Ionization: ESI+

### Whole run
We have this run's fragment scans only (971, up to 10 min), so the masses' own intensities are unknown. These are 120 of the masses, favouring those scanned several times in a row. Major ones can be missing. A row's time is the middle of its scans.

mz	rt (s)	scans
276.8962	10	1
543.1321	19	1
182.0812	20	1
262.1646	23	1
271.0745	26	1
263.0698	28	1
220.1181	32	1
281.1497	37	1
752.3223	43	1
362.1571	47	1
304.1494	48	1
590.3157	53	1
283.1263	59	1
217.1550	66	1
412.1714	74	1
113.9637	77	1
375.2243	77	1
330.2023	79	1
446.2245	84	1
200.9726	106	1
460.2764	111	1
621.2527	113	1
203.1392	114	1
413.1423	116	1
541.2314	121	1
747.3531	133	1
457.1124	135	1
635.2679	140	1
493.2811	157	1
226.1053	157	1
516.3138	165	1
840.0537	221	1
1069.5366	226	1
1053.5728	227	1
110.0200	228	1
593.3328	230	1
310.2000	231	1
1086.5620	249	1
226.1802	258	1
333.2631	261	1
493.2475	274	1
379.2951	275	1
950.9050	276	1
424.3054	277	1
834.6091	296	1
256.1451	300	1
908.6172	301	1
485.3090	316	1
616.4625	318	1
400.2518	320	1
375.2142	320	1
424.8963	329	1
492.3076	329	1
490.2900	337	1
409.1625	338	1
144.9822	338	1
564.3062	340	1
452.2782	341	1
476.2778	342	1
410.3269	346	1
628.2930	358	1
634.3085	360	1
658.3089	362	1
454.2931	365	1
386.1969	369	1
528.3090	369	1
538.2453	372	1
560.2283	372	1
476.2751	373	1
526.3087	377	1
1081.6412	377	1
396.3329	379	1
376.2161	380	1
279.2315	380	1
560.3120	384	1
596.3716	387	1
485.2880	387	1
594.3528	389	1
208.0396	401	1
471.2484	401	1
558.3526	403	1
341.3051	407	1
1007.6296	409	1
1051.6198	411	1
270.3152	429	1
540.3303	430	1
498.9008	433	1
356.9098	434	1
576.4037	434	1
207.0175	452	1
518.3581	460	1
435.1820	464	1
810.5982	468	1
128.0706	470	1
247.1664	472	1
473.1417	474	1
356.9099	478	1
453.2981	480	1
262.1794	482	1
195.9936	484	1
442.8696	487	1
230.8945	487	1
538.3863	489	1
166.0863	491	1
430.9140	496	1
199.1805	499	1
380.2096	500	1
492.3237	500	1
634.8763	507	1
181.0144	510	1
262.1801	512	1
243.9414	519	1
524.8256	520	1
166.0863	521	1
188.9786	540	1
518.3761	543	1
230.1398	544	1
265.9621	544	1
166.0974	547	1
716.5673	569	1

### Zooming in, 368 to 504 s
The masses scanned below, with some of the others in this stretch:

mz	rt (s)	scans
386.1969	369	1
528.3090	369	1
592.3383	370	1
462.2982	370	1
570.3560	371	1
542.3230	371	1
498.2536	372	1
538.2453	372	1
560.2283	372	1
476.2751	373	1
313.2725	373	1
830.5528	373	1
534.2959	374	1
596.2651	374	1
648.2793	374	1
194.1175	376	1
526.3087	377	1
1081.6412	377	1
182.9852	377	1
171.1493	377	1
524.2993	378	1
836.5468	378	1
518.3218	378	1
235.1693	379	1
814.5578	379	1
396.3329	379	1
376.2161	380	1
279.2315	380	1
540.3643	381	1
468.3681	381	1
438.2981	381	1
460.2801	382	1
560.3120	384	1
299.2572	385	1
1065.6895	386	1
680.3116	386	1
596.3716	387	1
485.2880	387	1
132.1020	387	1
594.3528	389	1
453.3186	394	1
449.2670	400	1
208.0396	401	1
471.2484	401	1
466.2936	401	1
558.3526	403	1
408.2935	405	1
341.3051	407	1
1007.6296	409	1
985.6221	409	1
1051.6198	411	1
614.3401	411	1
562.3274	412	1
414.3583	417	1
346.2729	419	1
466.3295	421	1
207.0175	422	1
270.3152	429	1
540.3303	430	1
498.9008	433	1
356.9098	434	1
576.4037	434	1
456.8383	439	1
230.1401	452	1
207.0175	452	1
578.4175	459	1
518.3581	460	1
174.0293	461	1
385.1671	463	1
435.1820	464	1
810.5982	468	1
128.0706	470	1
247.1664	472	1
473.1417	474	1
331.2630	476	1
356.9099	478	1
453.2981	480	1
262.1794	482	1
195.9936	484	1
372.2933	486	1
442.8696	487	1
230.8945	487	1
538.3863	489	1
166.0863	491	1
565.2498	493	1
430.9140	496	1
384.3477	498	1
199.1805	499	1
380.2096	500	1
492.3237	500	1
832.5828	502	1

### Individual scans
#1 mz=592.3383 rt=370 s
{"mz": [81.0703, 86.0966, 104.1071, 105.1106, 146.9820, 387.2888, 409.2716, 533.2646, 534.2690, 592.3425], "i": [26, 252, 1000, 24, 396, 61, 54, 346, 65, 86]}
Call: Tentatively the lipid LPC 22:5 (C30H52NO7P, [M+Na]+). Estimated probability 0.56.
Peak assignments: 592.3425 precursor; 533.2646 C27H43NaO7P+; 146.9820 C2H5NaO4P+; 104.1071 C5H14NO+; 86.0966 C5H12N+

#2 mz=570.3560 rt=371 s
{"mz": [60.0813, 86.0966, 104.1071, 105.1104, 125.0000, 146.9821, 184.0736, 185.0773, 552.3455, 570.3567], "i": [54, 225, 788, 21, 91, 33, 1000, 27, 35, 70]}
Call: Comes out with scan 1, and the two masses fit one molecule, C30H52NO7P, as [M+Na]+ there and [M+H]+ here. That would make the ion C30H53NO7P+.
Peak assignments: 570.3567 precursor; 184.0736 C5H15NO4P+; 125.0000 C2H6O4P+; 104.1071 C5H14NO+; 86.0966 C5H12N+; 60.0813 C3H10N+

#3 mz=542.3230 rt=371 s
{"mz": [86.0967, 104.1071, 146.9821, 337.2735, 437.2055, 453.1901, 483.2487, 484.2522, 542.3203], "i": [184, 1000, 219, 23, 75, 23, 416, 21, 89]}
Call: Ion C26H50NNaO7P+, likely [M+Na]+ of C26H50NO7P; structure open. Estimated probability 0.96. Likely class: Glycerophospholipids.
Peak assignments: 542.3203 precursor; 483.2487 C23H41NaO7P+; 146.9821 C2H5NaO4P+; 104.1071 C5H14NO+; 86.0967 C5H12N+

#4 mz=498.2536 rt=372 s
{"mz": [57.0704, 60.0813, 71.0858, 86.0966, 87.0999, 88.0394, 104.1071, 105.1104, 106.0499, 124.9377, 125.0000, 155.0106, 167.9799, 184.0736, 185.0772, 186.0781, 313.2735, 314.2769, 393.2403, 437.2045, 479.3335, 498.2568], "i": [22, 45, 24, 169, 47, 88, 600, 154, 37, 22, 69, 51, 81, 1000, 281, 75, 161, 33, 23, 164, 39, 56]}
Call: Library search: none. Formula: undetermined. Fragments with one fitting formula: 104.1071 C5H14NO+, 88.0394 C3H6NO2+, 86.0966 C5H12N+. Possible markers: 104.1071 (choline).

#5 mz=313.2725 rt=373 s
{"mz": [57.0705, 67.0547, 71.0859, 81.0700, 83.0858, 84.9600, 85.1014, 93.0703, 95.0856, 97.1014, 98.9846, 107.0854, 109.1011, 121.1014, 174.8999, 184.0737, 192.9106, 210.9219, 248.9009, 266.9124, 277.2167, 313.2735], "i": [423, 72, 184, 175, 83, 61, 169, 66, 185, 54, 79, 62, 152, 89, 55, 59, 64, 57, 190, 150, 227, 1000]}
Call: Tentatively the lipid MG 16:0 (C19H38O4, [M+H-H2O]+). Estimated probability 0.53.
Peak assignments: 313.2735 precursor; 121.1014 C9H13+; 109.1011 C8H13+; 107.0854 C8H11+; 97.1014 C7H13+; 95.0856 C7H11+; 93.0703 C7H9+; 85.1014 C6H13+; 83.0858 C6H11+; 81.0700 C6H9+; 71.0859 C5H11+; 67.0547 C5H7+; 57.0705 C4H9+

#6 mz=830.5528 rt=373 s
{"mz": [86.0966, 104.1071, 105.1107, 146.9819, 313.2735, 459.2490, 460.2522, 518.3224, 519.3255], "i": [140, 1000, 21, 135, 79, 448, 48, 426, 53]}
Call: [M+Na]+ of C42H82NO11P; a weak lead is CCCCCCCCCCCCCCCC(=O)OCC(COP(=O)([O-])OCC[N+](C)(C)C)OC(=O)CCCCCCCC1OOC(CCCCCCCC)O1 or something close to it. Estimated probability 0.50.
Candidates for C42H82NO11P [M+Na]+, with the chance of each: CCCCCCCCCCCCCCCC(=O)OCC(COP(=O)([O-])OCC[N+](C)(C)C)OC(=O)CCCCCCCC1OOC(CCCCCCCC)O1 (0.38); none of these (0.62)
Peak assignments: 459.2490 C21H41NaO7P+; 313.2735 C19H37O3+; 146.9819 C2H5NaO4P+; 104.1071 C5H14NO+; 86.0966 C5H12N+

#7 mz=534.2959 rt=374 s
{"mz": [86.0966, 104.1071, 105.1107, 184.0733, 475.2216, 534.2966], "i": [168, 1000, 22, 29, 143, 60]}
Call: Probably LPC 16:0, C24H50NO7P, as [M+K]+. Estimated probability 0.83.
Peak assignments: 534.2966 precursor; 475.2216 C21H41KO7P+; 104.1071 C5H14NO+; 86.0966 C5H12N+

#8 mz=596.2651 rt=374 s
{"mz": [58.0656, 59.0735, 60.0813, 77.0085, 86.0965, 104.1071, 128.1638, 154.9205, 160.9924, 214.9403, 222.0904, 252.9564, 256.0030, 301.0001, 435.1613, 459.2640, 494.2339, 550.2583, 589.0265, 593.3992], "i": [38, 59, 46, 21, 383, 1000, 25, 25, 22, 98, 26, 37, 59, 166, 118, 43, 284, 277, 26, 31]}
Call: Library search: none. Formula: undetermined. Fragments with one fitting formula: 104.1071 C5H14NO+, 86.0965 C5H12N+. Possible markers: 104.1071 (choline), 86.0965 (leucine or isoleucine immonium).

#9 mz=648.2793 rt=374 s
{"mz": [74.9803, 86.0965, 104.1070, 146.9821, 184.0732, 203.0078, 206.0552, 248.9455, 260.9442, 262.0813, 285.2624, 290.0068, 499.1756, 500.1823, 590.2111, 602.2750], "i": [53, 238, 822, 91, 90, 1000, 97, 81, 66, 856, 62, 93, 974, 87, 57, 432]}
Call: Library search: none. Formula: undetermined. Losses from the precursor: CH2O2 to 602.2750. Fragments with one fitting formula: 104.1070 C5H14NO+, 86.0965 C5H12N+. Possible markers: 104.1070 (choline).

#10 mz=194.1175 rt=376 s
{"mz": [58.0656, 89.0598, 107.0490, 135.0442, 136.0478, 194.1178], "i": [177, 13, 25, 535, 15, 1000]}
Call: [M]+ of C11H16NO2; best candidate, uncertain: (4-carboxyphenyl)methyl-trimethylazanium, C[N+](C)(C)Cc1ccc(C(=O)O)cc1. Estimated probability 0.58.
Candidates for C11H16NO2 [M]+, with the chance of each: (4-carboxyphenyl)methyl-trimethylazanium, C[N+](C)(C)Cc1ccc(C(=O)O)cc1 (0.58); (3-carboxyphenyl)methyl-trimethylazanium, C[N+](C)(C)Cc1cccc(C(=O)O)c1 (0.06); none of these (0.36)
Peak assignments: 194.1178 precursor; 135.0442 C8H7O2+; 107.0490 C7H7O+; 58.0656 C3H8N+

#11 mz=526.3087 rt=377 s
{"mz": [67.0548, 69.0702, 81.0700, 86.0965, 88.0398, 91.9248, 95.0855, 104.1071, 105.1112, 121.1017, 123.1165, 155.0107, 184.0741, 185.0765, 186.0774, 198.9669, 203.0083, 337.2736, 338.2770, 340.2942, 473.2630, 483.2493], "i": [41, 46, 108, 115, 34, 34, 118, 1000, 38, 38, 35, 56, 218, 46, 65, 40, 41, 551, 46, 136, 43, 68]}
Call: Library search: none. Formula: undetermined. Fragments with one fitting formula: 104.1071 C5H14NO+, 95.0855 C7H11+, 86.0965 C5H12N+, 81.0700 C6H9+. Possible markers: 104.1071 (choline).

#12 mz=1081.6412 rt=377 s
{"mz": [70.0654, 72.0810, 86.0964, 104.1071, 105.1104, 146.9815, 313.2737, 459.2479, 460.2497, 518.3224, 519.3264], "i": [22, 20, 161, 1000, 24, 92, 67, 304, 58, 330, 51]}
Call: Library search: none. Formula: undetermined. Fragments with one fitting formula: 104.1071 C5H14NO+, 86.0964 C5H12N+. Possible markers: 104.1071 (choline), 86.0964 (leucine or isoleucine immonium).

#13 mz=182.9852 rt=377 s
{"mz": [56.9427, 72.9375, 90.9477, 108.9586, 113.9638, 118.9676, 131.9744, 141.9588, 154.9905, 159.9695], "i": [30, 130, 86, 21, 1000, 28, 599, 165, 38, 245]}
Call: Likely inorganic or metal-containing ion. Estimated probability 0.80.

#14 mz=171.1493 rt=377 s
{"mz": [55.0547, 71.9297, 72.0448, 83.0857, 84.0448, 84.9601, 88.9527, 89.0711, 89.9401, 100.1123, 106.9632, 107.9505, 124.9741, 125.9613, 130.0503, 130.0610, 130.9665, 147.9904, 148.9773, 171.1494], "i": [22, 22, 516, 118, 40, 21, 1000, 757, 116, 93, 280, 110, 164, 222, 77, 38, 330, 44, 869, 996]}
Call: Ion C9H19N2O+, likely [M+H]+ of C9H18N2O; structure open. Much of the strong signal is not assigned to this ion.

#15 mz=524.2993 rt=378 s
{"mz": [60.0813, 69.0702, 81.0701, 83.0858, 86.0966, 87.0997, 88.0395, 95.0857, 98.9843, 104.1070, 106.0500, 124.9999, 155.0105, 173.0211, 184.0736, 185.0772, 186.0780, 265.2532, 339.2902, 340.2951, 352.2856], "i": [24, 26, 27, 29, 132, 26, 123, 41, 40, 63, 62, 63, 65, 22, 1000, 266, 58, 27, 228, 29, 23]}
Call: Tentatively the lipid PC 16:1;O (C24H46NO9P, [M+H]+). Estimated probability 0.67.
Peak assignments: 339.2902 C21H39O3+; 184.0736 C5H15NO4P+; 155.0105 C3H8O5P+; 124.9999 C2H6O4P+; 106.0500 C3H8NO3+; 104.1070 C5H14NO+; 98.9843 H4O4P+; 95.0857 C7H11+; 88.0395 C3H6NO2+; 86.0966 C5H12N+

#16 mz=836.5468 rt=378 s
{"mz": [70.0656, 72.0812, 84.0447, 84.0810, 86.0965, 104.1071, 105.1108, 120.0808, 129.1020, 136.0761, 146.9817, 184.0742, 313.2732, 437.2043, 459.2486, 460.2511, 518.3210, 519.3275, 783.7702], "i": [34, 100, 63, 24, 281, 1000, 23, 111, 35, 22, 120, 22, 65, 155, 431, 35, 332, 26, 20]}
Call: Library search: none. Formula: undetermined. Fragments with one fitting formula: 120.0808 C8H10N+, 104.1071 C5H14NO+, 86.0965 C5H12N+, 84.0447 C4H6NO+, 72.0812 C4H10N+. Possible markers: 104.1071 (choline).

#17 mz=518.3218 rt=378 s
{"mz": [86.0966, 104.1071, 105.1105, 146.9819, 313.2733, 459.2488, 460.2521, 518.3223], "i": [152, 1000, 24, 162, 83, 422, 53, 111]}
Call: Elutes with scan 7, and the two masses fit one molecule, C24H50NO7P, as [M+K]+ there and [M+Na]+ here. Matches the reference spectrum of LPC 16:0: C24H50NO7P, ion [M+Na]+. (lysophosphatidylcholine).
Peak assignments: 518.3223 precursor; 459.2488 C21H41NaO7P+; 313.2733 C19H37O3+; 146.9819 C2H5NaO4P+; 104.1071 C5H14NO+; 86.0966 C5H12N+

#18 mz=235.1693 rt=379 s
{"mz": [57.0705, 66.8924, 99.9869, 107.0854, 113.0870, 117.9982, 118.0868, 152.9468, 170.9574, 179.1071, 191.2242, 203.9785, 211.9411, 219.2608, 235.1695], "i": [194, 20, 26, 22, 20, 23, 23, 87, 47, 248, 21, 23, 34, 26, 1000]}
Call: Ion C15H23O2+, likely [M+H]+ of C15H22O2; structure open. A better scan would help confirm this. Estimated probability 0.89.
Candidates for C15H22O2 [M+H]+, with the chance of each: 3,5-Ditert-butyl-4-hydroxybenzaldehyde, CC(C)(C)c1cc(C=O)cc(C(C)(C)C)c1O (0.42); 3,5-Di-tert-butylsalicylaldehyde, CC(C)(C)c1cc(C=O)c(O)c(C(C)(C)C)c1 (0.08); none of these (0.50)
Peak assignments: 235.1695 precursor; 179.1071 C11H15O2+; 107.0854 C8H11+; 57.0705 C4H9+

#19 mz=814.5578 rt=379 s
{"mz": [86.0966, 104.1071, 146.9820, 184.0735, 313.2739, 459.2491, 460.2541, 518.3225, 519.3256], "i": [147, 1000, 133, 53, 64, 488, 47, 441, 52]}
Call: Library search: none. Formula: undetermined. Fragments with one fitting formula: 104.1071 C5H14NO+, 86.0966 C5H12N+. Possible markers: 104.1071 (choline).

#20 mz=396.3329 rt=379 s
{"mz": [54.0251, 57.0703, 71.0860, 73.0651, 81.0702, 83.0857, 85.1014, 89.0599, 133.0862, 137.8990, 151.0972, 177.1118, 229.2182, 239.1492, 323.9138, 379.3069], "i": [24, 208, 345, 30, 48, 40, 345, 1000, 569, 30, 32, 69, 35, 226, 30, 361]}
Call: [M+NH4]+ of C20H42O6; a weak lead is 2-[2-[2-[2-(2-decoxyethoxy)ethoxy]ethoxy]ethoxy]ethanol, CCCCCCCCCCOCCOCCOCCOCCOCCO or something close to it. Estimated probability 0.52. Likely class: Organooxygen compounds.
Peak assignments: 379.3069 C20H43O6+; 239.1492 C10H23O6+; 177.1118 C8H17O4+; 133.0862 C6H13O3+; 89.0599 C4H9O2+; 85.1014 C6H13+; 81.0702 C6H9+; 71.0860 C5H11+; 57.0703 C4H9+

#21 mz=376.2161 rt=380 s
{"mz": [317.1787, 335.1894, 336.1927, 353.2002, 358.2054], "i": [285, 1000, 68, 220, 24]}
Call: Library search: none. Ranked ion formulas (unconfirmed): C20H31N3O2P+, score 0.17.

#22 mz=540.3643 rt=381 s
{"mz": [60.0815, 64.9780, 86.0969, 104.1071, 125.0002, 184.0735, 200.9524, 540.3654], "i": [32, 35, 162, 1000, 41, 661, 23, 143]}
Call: Ion C26H55NO8P+, likely [M+H]+ of C26H54NO8P; structure open. Estimated probability 0.94. Likely class: Glycerophospholipids.
Peak assignments: 540.3654 precursor; 184.0735 C5H15NO4P+; 125.0002 C2H6O4P+; 104.1071 C5H14NO+; 86.0969 C5H12N+

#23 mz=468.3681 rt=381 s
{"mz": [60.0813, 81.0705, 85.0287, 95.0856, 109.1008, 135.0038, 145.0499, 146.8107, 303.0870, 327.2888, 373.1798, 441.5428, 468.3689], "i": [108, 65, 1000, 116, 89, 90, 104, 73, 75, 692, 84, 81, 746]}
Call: acylcarnitine; CAR 20:2;O; C27H49NO5; [M+H]+.
Peak assignments: 468.3689 precursor; 327.2888 C20H39O3+; 145.0499 C6H9O4+; 109.1008 C8H13+; 95.0856 C7H11+; 85.0287 C4H5O2+; 81.0705 C6H9+; 60.0813 C3H10N+

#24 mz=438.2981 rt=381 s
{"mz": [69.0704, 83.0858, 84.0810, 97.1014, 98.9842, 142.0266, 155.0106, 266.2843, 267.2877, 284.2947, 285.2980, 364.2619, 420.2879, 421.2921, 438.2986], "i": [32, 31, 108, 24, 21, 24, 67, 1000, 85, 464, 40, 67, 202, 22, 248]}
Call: Lipid LPE O-16:1 (C21H44NO6P, [M+H]+), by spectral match. (ether lysophosphatidylethanolamine).
Peak assignments: 438.2986 precursor; 420.2879 C21H43NO5P+; 364.2619 C18H39NO4P+; 284.2947 C18H38NO+; 266.2843 C18H36N+; 155.0106 C3H8O5P+; 142.0266 C2H9NO4P+; 98.9842 H4O4P+; 97.1014 C7H13+; 84.0810 C5H10N+; 83.0858 C6H11+

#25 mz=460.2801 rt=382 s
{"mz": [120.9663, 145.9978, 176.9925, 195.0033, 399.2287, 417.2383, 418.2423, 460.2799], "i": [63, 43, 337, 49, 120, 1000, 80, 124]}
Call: Elutes with scan 24, and the two masses fit one molecule, C21H44NO6P, as [M+H]+ there and [M+Na]+ here. Tentatively the lipid LPE O-16:1 (C21H44NO6P, [M+Na]+). Estimated probability 0.54.
Peak assignments: 460.2799 precursor; 417.2383 C19H39NaO6P+; 399.2287 C19H37NaO5P+; 195.0033 C3H9NaO6P+; 176.9925 C3H7NaO5P+; 145.9978 C2H6NNaO3P+

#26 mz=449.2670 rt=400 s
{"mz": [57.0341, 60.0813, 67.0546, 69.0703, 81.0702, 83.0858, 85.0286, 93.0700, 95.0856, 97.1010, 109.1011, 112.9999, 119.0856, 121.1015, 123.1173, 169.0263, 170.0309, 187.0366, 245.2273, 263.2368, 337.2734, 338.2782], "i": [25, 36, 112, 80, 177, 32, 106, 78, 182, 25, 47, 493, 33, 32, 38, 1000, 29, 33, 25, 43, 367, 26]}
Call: [M+H]+ of C22H41O7P; a weak lead is CCCCCC=CCC=CCCCCCCCC(=O)OCC(O)COP(=O)(O)OC or something close to it. Estimated probability 0.52.
Peak assignments: 337.2734 C21H37O3+; 263.2368 C18H31O+; 169.0263 C4H10O5P+; 112.9999 CH6O4P+; 109.1011 C8H13+; 95.0856 C7H11+; 93.0700 C7H9+; 85.0286 C4H5O2+; 81.0702 C6H9+; 69.0703 C5H9+; 67.0546 C5H7+

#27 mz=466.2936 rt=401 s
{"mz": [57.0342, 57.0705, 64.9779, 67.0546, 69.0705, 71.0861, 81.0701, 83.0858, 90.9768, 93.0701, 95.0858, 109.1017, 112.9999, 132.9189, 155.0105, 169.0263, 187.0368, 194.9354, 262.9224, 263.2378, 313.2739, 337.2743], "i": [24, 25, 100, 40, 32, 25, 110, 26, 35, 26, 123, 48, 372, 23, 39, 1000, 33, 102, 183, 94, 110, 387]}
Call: Comes out with scan 26, and the two masses fit one molecule, C22H41O7P, as [M+H]+ there and [M+NH4]+ here. That would make the ion C22H45NO7P+.
Peak assignments: 337.2743 C21H37O3+; 313.2739 C19H37O3+; 263.2378 C18H31O+; 169.0263 C4H10O5P+; 112.9999 CH6O4P+; 109.1017 C8H13+; 95.0858 C7H11+; 81.0701 C6H9+; 67.0546 C5H7+

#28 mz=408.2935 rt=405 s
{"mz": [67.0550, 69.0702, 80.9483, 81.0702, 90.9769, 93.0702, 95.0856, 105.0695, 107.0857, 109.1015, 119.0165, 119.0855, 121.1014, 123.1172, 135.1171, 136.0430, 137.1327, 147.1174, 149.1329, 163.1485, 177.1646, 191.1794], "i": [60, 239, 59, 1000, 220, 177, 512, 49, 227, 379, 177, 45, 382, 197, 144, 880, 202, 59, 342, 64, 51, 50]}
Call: Ion C24H42NO2S+, likely [M+H]+ of C24H41NO2S; structure open. Estimated probability 0.98. Likely class: Prenol lipids.
Candidates for C24H41NO2S [M+H]+, with the chance of each: COC(=O)C(N)CSCC=C(C)CCC=C(C)CCC=C(C)CCC=C(C)C (0.37); COC(=O)C(CS)NCC=C(C)CCC=C(C)CCC=C(C)CCC=C(C)C (0.04); COC(=O)C(N)CSC(C=C(C)CCC=C(C)C)CC=C(C)CCC=C(C)C (0.03); none of these (0.56)
Peak assignments: 191.1794 C14H23+; 177.1646 C13H21+; 163.1485 C12H19+; 149.1329 C11H17+; 147.1174 C11H15+; 137.1327 C10H17+; 136.0430 C4H10NO2S+; 135.1171 C10H15+; 123.1172 C9H15+; 121.1014 C9H13+; 119.0855 C9H11+; 119.0165 C4H7O2S+; 109.1015 C8H13+; 107.0857 C8H11+; 105.0695 C8H9+; 95.0856 C7H11+; 93.0702 C7H9+; 81.0702 C6H9+; 69.0702 C5H9+; 67.0550 C5H7+

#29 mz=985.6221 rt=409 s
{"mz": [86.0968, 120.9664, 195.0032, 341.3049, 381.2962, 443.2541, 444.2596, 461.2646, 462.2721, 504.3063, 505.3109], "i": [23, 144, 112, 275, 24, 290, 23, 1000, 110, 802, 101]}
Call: The ion is C46H96N2NaO14P2+. Estimated probability 0.97. Likely class: Glycerophospholipids.
Peak assignments: 504.3063 C23H48NNaO7P+

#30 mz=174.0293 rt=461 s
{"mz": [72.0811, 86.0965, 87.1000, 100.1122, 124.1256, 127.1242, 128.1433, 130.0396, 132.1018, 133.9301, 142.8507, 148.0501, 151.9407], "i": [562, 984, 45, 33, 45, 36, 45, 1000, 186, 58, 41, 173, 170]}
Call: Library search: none. Formula: undetermined. Losses from the precursor: CO2 to 130.0396. Fragments with one fitting formula: 130.0396 C7H4N3+.

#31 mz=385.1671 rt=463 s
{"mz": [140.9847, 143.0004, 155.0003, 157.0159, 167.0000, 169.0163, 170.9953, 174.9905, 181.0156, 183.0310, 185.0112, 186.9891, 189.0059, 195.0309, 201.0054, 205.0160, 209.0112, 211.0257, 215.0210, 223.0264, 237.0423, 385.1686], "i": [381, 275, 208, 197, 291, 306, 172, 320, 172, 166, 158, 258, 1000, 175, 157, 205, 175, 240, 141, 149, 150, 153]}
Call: Probably not a sample metabolite as such: nickel adduct ion, NiC14H35N2O4S+. Estimated probability 0.56.

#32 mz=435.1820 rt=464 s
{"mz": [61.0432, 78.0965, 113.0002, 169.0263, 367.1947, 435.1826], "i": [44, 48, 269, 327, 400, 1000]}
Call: Ion formula probably C24H24FN4O3+. A better scan would help confirm this. Estimated probability 0.76.

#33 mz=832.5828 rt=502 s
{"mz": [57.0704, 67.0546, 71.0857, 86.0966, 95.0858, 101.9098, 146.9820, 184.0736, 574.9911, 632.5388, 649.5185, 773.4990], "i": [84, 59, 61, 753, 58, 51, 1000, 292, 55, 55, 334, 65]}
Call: Ion C46H84NNaO8P+, likely [M+Na]+ of C46H84NO8P; structure open. Estimated probability 0.92. Likely class: Glycerophospholipids.
Peak assignments: 146.9820 C2H5NaO4P+; 95.0858 C7H11+; 86.0966 C5H12N+; 71.0857 C5H11+; 67.0546 C5H7+; 57.0704 C4H9+

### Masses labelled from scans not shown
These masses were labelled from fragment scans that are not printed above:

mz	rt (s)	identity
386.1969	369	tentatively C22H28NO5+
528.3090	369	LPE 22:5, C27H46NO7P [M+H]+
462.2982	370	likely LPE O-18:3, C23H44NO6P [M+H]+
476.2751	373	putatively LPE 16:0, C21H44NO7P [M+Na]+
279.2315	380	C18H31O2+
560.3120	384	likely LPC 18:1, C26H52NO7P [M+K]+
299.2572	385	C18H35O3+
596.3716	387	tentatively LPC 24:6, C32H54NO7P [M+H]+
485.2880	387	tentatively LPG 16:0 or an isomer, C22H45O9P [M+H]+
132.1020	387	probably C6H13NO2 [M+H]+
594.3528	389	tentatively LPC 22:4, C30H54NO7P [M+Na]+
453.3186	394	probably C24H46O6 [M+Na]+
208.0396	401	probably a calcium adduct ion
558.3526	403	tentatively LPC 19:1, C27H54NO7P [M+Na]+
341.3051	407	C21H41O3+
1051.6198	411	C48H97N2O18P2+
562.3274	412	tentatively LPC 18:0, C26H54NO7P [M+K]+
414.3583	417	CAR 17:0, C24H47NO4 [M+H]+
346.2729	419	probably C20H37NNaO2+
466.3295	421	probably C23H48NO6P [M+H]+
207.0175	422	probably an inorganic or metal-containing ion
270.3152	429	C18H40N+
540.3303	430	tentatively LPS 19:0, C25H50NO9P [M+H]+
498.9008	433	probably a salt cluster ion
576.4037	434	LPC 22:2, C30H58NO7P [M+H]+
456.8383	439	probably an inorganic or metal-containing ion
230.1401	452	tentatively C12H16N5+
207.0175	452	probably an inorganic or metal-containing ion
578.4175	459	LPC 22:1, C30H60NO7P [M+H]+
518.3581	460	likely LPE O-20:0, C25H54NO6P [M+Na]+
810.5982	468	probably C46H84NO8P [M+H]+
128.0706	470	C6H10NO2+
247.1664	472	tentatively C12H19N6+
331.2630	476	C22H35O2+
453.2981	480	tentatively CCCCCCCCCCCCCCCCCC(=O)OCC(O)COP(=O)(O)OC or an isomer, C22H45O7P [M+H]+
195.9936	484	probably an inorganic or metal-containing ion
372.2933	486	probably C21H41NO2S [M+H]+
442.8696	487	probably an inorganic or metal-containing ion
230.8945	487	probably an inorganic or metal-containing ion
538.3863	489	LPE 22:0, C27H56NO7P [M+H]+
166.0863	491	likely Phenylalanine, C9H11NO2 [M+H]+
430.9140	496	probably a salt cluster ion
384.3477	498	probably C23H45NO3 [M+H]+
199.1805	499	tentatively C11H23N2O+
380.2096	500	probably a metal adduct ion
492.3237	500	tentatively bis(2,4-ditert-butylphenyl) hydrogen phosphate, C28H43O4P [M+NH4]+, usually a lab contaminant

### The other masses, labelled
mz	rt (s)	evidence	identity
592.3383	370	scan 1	tentatively LPC 22:5, C30H52NO7P [M+Na]+
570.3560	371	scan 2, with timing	probably [M+H]+ of the molecule that gives 592.3383 (tentatively LPC 22:5)
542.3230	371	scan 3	probably C26H50NO7P [M+Na]+
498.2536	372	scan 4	unassigned
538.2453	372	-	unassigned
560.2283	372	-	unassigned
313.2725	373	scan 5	tentatively MG 16:0, C19H38O4 [M+H-H2O]+
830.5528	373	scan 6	tentatively CCCCCCCCCCCCCCCC(=O)OCC(COP(=O)([O-])OCC[N+](C)(C)C)OC(=O)CCCCCCCC1OOC(CCCCCCCC)O1 or an isomer, C42H82NO11P [M+Na]+
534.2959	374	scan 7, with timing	probably [M+K]+ of the molecule that gives 518.3218 (putatively LPC 16:0)
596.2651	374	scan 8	unassigned
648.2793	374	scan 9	unassigned
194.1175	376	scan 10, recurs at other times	tentatively (4-carboxyphenyl)methyl-trimethylazanium, C11H16NO2 [M]+, usually a lab contaminant (perhaps background, or a peak's tail)
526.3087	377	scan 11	unassigned
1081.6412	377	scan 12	unassigned
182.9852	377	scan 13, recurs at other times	probably an inorganic or metal-containing ion (perhaps background, or a peak's tail)
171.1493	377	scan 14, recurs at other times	probably C9H18N2O [M+H]+ (the spectrum may be mixed) (perhaps background, or a peak's tail)
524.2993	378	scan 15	tentatively PC 16:1;O, C24H46NO9P [M+H]+
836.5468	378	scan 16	unassigned
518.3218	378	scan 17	putatively LPC 16:0, C24H50NO7P [M+Na]+
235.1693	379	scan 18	probably C15H22O2 [M+H]+
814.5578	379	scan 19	unassigned
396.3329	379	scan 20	tentatively 2-[2-[2-[2-(2-decoxyethoxy)ethoxy]ethoxy]ethoxy]ethanol or an isomer, C20H42O6 [M+NH4]+, usually a lab contaminant
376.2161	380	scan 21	unassigned
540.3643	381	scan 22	probably C26H54NO8P [M+H]+
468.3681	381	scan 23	CAR 20:2;O, C27H49NO5 [M+H]+
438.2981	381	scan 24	putatively LPE O-16:1, C21H44NO6P [M+H]+
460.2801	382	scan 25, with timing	probably [M+Na]+ of the molecule that gives 438.2981 (putatively LPE O-16:1)
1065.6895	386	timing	probably [2M+Na]+ of the molecule that gives 560.3120 (likely LPC 18:1)
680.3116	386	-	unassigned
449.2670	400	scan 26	tentatively CCCCCC=CCC=CCCCCCCCC(=O)OCC(O)COP(=O)(O)OC or an isomer, C22H41O7P [M+H]+
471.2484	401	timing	probably [M+Na]+ of the molecule that gives 449.2670 (tentatively CCCCCC=CCC=CCCCCCCCC(=O)OCC(O)COP(=O)(O)OC or an isomer)
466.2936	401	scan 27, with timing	probably [M+NH4]+ of the molecule that gives 449.2670 (tentatively CCCCCC=CCC=CCCCCCCCC(=O)OCC(O)COP(=O)(O)OC or an isomer)
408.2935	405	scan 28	probably C24H41NO2S [M+H]+
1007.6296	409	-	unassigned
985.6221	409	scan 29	C46H96N2NaO14P2+
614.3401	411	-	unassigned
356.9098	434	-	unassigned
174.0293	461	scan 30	unassigned
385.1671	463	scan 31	probably a nickel adduct ion
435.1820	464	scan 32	tentatively C24H24FN4O3+
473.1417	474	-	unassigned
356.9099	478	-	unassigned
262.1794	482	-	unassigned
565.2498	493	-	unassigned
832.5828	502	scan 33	probably C46H84NO8P [M+Na]+

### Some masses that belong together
- At 370 s, 2 masses probably come from one molecule, tentatively LPC 22:5 (C30H52NO7P): 592.3383 [M+Na]+ and 570.3560 [M+H]+.
- At 378 s, 2 masses probably come from one molecule, putatively LPC 16:0 (C24H50NO7P): 518.3218 [M+Na]+ and 534.2959 [M+K]+.
- At 381 s, 2 masses probably come from one molecule, putatively LPE O-16:1 (C21H44NO6P): 438.2981 [M+H]+ and 460.2801 [M+Na]+.
- At 384 s, 2 masses probably come from one molecule, likely LPC 18:1 (C26H52NO7P): 560.3120 [M+K]+ and 1065.6895 [2M+Na]+.
- At 400 s, 3 masses probably come from one molecule, tentatively CCCCCC=CCC=CCCCCCCCC(=O)OCC(O)COP(=O)(O)OC or an isomer (C22H41O7P): 449.2670 [M+H]+, 471.2484 [M+Na]+ and 466.2936 [M+NH4]+.